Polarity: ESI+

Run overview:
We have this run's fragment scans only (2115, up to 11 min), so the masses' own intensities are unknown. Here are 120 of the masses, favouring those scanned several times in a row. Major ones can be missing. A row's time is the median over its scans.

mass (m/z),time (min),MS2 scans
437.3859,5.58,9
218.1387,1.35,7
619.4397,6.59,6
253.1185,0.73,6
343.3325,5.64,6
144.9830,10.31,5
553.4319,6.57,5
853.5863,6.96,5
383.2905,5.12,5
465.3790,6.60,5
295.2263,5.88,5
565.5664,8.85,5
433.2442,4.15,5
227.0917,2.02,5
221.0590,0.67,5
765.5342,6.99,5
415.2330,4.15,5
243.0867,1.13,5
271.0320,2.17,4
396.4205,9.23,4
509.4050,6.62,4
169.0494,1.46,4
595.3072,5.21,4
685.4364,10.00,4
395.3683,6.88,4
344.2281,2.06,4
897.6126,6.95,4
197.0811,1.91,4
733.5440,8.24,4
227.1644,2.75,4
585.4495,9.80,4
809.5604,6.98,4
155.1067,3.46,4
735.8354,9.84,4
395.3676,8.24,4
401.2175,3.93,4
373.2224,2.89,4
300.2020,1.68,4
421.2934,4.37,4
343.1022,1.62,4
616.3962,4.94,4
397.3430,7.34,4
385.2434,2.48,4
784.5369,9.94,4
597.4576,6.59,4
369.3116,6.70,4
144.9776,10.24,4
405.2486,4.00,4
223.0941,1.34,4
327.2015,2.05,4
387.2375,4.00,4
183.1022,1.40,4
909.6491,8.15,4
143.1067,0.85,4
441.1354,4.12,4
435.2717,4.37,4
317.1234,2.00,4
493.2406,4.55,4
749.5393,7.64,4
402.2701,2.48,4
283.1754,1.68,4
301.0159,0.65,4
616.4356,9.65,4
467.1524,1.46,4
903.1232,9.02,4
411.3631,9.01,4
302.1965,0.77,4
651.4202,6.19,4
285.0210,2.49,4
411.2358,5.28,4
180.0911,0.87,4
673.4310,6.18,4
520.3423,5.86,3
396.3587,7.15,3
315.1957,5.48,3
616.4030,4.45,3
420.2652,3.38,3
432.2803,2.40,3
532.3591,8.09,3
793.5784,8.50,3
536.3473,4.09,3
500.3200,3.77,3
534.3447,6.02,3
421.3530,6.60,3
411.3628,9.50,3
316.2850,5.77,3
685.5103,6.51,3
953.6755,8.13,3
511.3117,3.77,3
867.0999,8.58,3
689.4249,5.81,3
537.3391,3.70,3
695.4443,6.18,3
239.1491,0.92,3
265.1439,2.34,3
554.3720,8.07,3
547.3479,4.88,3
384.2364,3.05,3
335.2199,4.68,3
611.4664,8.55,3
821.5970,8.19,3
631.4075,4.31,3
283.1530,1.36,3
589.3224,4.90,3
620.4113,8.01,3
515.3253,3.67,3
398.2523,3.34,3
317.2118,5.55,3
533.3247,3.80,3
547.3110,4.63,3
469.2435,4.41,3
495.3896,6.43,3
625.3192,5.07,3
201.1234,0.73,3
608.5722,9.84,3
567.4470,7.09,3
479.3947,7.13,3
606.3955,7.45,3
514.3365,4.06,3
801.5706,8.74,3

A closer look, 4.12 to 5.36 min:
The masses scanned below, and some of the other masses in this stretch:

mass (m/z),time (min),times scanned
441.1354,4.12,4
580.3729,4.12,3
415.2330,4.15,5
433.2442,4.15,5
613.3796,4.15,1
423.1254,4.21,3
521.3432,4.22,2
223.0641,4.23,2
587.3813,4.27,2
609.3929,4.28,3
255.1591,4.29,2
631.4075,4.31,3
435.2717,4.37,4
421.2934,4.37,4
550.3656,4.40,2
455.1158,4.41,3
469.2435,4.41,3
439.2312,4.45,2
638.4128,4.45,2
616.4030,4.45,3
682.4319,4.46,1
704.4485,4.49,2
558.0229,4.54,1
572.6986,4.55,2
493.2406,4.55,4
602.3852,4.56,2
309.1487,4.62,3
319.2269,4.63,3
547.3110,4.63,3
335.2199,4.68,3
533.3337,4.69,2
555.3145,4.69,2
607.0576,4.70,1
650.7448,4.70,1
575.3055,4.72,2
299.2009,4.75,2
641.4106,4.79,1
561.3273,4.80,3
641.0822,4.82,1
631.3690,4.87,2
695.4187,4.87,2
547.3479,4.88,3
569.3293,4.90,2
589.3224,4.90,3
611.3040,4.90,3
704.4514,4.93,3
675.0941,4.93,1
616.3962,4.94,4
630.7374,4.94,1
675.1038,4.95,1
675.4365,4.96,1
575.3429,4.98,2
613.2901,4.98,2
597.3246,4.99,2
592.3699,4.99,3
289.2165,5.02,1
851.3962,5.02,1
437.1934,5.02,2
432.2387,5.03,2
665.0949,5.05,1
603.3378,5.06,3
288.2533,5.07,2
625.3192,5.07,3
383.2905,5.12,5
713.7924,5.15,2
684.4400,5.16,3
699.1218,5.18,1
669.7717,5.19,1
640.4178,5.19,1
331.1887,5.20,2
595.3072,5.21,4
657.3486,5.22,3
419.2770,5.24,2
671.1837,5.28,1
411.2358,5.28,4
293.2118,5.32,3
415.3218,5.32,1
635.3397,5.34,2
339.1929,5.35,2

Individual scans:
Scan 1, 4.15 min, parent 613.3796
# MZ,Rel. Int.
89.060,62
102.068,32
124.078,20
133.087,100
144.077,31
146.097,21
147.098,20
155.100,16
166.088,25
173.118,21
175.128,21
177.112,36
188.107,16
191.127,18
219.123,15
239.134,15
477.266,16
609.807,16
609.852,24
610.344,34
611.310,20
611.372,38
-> Ion formula probably C29H57O13+. Some main peaks are unassigned, so the spectrum may be mixed.

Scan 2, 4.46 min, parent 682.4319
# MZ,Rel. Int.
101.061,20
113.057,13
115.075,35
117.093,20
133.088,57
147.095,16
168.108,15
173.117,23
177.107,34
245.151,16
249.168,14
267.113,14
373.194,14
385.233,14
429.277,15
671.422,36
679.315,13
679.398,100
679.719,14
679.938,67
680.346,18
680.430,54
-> Ion formula probably C40H60NO8+. This ion alone may not settle the call.

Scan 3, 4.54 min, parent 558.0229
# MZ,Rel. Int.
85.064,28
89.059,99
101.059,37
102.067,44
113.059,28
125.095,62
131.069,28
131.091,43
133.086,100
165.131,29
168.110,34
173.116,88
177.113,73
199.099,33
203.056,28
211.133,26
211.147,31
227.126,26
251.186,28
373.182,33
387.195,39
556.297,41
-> Small ions: 89.059 C4H9O2+. Often a marker: 89.059 (polyethylene glycol unit); isomers are possible. No formula scored well. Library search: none.

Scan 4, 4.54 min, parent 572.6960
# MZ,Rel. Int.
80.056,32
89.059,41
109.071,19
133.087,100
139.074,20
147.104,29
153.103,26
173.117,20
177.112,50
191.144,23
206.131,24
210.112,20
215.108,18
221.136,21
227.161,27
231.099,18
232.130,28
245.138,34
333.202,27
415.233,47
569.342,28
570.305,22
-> No formula scored well. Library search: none.

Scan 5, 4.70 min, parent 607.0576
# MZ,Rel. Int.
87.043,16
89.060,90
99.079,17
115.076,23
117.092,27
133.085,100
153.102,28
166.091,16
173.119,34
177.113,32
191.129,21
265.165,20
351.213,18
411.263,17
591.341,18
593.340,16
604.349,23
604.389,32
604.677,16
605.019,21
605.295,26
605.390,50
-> Small ions: 153.102 C8H13N2O+, 115.076 C6H11O2+, 89.060 C4H9O2+. Often a marker: 89.060 (polyethylene glycol unit); isomers are possible. No formula scored well. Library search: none.

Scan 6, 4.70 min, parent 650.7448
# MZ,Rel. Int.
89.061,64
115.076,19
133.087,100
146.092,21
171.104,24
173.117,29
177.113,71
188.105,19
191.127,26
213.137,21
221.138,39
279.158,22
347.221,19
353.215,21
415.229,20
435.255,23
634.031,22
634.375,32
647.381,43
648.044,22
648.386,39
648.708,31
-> Small ions: 173.117 C9H17O3+, 146.092 C5H12N3O2+. No formula scored well. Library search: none.

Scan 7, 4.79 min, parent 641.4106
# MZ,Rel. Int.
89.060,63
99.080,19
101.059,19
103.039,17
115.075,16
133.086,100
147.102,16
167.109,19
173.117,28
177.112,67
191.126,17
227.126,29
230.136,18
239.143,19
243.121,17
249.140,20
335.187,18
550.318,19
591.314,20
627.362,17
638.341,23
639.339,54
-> Ion formula probably C31H61O13+.

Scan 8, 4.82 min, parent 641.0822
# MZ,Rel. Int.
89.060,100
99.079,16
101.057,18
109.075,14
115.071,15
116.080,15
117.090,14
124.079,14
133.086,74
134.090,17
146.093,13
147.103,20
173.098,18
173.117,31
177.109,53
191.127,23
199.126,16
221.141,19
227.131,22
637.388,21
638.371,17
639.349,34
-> Small ions: 173.117 C9H17O3+. No formula scored well. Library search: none.

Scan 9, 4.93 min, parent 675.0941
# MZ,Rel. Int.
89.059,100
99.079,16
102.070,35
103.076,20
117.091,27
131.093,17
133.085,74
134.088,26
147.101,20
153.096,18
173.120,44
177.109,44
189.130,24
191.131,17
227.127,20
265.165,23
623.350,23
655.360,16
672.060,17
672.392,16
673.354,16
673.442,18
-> Small ions: 117.091 C6H13O2+, 103.076 C5H11O2+, 89.059 C4H9O2+. Often a marker: 89.059 (polyethylene glycol unit); isomers are possible. No formula scored well. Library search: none.

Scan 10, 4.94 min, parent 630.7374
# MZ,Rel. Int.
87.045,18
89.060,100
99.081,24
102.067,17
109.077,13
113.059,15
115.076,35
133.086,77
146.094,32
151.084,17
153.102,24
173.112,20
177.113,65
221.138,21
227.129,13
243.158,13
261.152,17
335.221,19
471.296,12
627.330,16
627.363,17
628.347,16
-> Small ions: 153.102 C8H13N2O+, 115.076 C6H11O2+. No formula scored well. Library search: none.

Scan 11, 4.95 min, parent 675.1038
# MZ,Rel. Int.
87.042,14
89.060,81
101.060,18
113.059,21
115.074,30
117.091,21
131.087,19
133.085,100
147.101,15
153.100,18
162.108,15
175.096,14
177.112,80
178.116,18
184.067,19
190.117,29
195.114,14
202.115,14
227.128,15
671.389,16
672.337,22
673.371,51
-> C20H20FN10O16+ fits the precursor's mass; [M+H]+ of C20H19FN10O16. Structure not assigned.
Peaks: 175.096 C8H15O4+ | 131.087 C7H12FO+ | 117.091 C6H13O2+ | 101.060 C5H9O2+ | 89.060 C4H9O2+

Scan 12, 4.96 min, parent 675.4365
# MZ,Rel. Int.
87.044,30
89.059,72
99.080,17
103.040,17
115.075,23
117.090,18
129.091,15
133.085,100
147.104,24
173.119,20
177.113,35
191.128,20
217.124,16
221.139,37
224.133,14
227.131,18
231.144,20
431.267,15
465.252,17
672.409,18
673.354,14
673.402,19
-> Small ions: 129.091 C7H13O2+, 87.044 C4H7O2+. No formula scored well. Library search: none.

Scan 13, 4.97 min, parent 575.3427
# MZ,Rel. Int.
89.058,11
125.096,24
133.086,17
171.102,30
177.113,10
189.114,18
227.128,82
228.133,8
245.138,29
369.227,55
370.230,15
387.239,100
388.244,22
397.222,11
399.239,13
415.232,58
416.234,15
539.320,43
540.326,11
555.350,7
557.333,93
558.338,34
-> Composition C29H51O11+; not identified further. Estimated probability 0.96. Likely class: Glycerolipids.
Peaks: 557.333 C29H49O10+ (loss of H2O) | 539.320 C29H47O9+ (loss of 2 H2O) | 415.232 C21H35O8+ (loss of C8H16O3) | 397.222 C21H33O7+ (loss of C8H18O4) | 369.227 C20H33O6+ | 245.138 C12H21O5+ | 227.128 C12H19O4+ | 171.102 C9H15O3+ | 125.096 C8H13O+

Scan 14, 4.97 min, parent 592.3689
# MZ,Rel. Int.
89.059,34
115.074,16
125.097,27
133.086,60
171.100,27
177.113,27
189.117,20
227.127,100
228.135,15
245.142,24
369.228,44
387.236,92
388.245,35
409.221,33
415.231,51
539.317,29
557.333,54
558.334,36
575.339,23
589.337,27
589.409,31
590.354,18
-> Composition C29H54NO11+; not identified further.

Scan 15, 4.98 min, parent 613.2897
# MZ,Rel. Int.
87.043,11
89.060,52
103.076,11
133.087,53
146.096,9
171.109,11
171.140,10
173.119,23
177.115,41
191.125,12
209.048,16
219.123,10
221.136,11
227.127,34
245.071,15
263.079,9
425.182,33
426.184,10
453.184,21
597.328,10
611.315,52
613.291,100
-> Small ions: 146.096 C10H12N+, 89.060 C4H9O2+. Often a marker: 89.060 (polyethylene glycol unit); isomers are possible. No formula scored well. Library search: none.

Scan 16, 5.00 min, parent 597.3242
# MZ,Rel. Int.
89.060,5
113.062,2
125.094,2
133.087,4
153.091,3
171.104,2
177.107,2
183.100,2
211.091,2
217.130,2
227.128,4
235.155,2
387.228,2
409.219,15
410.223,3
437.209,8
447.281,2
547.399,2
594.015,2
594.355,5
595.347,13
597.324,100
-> Composition C29H50NaO11+; not identified further. This scan alone may not settle the call.

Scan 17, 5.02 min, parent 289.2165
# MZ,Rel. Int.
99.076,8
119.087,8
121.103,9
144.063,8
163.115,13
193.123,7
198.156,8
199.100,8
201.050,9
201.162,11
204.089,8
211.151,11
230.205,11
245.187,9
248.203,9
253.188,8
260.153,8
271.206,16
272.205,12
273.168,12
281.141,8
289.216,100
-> Composition C19H29O2+; not identified further.

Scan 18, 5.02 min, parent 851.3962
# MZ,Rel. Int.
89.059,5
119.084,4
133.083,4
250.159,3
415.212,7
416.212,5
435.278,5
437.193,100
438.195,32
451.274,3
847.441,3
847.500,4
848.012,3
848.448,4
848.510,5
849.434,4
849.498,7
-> Ion formula probably C48H60NaO12+. This scan alone may not settle the call. Estimated probability 0.77.
Peaks: 437.193 C24H30NaO6+ | 415.212 C24H31O6+

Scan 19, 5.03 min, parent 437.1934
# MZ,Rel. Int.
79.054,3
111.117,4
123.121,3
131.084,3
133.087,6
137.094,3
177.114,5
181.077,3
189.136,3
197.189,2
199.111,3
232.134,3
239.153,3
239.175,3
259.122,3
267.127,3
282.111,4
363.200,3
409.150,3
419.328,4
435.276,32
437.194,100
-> Ion formula probably C24H30NaO6+. This scan alone may not settle the call.

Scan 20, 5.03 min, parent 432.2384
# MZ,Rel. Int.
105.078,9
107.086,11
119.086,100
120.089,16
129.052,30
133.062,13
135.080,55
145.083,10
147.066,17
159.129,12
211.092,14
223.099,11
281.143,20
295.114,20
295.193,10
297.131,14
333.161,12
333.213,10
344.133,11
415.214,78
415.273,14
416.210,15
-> Composition C24H34NO6+; not identified further. This scan alone may not settle the call.

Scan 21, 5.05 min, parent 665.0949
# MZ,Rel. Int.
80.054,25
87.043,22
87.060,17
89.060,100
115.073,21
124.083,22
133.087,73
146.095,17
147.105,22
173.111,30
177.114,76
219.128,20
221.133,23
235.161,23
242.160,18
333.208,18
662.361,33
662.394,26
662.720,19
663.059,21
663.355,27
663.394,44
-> Small ions: 89.060 C4H9O2+. Often a marker: 89.060 (polyethylene glycol unit); isomers are possible. No formula scored well. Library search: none.

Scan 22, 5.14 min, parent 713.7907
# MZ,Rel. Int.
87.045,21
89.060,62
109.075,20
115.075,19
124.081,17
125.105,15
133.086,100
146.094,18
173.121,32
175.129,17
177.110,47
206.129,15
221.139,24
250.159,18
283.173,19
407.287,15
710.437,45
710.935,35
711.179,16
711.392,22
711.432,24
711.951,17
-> Small ions: 115.075 C6H11O2+, 89.060 C4H9O2+. Often a marker: 89.060 (polyethylene glycol unit); isomers are possible. No formula scored well. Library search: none.

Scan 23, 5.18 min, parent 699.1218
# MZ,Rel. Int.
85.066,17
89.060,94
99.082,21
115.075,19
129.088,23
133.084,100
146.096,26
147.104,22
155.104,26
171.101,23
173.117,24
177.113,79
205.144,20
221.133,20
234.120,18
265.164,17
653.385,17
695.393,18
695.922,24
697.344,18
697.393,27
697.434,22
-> Small ions: 173.117 C9H17O3+, 146.096 C10H12N+, 115.075 C6H11O2+, 89.060 C4H9O2+. Often a marker: 89.060 (polyethylene glycol unit); isomers are possible. No formula scored well. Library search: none.

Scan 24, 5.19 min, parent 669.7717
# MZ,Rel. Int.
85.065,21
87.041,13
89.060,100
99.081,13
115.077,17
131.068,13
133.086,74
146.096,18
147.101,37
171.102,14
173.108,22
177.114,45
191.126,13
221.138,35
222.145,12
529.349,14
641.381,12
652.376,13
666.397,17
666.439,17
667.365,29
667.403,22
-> Small ions: 173.108 C11H13N2+, 147.101 C7H15O3+, 89.060 C4H9O2+, 85.065 C5H9O+. Often a marker: 89.060 (polyethylene glycol unit); isomers are possible. No formula scored well. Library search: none.

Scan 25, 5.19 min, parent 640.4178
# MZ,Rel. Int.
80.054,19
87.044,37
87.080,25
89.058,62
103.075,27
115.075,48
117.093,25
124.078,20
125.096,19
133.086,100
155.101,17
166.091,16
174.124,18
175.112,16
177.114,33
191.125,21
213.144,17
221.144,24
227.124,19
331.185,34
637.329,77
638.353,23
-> Small ions: 174.124 C7H16N3O2+, 115.075 C6H11O2+, 103.075 C5H11O2+, 87.080 C5H11O+, 87.044 C4H7O2+. No formula scored well. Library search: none.

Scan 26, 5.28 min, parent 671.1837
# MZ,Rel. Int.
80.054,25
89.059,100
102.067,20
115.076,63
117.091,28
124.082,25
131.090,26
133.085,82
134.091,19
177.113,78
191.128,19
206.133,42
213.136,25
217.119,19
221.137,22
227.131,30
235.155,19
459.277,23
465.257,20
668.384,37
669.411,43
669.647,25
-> Small ions: 117.091 C6H13O2+, 89.059 C4H9O2+. Often a marker: 89.059 (polyethylene glycol unit); isomers are possible. No formula scored well. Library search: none.

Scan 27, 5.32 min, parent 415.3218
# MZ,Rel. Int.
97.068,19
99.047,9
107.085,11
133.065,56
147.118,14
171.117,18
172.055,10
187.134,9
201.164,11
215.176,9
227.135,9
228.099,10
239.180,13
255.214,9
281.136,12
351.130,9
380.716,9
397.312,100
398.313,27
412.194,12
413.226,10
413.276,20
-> Neutral losses: H2O to 397.312. Small ions: 171.117 C13H15+, 107.085 C8H11+. No formula scored well. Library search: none.

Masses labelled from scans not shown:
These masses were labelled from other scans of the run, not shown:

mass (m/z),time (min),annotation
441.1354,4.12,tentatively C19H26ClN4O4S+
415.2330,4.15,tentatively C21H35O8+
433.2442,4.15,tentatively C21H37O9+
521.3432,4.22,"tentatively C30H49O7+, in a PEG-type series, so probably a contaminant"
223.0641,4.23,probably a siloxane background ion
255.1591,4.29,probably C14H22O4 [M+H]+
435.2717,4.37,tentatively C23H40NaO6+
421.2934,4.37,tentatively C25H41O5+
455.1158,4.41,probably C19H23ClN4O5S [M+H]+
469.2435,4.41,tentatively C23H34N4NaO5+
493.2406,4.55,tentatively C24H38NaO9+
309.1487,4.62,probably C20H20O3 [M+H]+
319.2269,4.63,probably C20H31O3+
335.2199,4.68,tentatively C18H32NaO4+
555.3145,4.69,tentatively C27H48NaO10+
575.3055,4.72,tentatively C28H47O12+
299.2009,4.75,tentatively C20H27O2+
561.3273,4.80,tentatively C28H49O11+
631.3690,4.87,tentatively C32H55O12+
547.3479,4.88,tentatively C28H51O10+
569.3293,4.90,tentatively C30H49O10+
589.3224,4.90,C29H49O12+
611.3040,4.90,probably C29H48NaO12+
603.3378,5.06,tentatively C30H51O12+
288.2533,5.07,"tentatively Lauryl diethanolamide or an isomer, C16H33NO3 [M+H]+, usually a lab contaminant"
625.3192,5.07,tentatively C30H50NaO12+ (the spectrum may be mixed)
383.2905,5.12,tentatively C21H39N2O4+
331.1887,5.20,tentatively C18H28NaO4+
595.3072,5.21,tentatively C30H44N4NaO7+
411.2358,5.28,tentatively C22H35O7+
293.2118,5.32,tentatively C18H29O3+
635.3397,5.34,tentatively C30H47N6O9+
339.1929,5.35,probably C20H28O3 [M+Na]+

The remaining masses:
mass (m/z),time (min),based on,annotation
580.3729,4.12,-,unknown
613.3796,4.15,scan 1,tentatively C29H57O13+ (the spectrum may be mixed)
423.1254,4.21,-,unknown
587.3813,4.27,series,"likely an ethoxylated polymer, in a series 44.026 Da apart in neutral mass"
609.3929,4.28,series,"likely an ethoxylated polymer, in a series 44.026 Da apart in neutral mass"
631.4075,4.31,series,"likely an ethoxylated polymer, in a series 44.026 Da apart in neutral mass"
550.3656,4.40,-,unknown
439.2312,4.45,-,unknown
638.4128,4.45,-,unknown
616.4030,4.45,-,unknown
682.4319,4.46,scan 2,tentatively C40H60NO8+
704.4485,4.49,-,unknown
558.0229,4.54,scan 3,unknown
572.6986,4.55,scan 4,unknown
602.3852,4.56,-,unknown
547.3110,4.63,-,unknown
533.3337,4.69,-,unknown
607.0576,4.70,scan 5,unknown
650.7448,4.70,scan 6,unknown
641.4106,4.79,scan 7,tentatively C31H61O13+
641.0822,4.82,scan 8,unknown
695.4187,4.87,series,"likely an ethoxylated polymer, in a series 44.026 Da apart in neutral mass"
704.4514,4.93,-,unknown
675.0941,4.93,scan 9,unknown
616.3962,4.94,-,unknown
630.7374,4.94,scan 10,unknown
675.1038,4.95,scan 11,probably C20H19FN10O16 [M+H]+
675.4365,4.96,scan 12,unknown
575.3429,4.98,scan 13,C29H51O11+
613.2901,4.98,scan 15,unknown
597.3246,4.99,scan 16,probably C29H50NaO11+
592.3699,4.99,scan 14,probably C29H54NO11+
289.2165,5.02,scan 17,probably C19H29O2+
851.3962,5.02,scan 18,tentatively C48H60NaO12+
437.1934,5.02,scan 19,tentatively C24H30NaO6+
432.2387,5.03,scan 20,probably C24H34NO6+
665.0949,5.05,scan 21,unknown
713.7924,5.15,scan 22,unknown
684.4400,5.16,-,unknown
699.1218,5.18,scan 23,unknown
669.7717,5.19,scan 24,unknown
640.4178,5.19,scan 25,unknown
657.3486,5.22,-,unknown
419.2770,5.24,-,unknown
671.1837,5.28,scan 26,unknown
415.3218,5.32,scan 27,unknown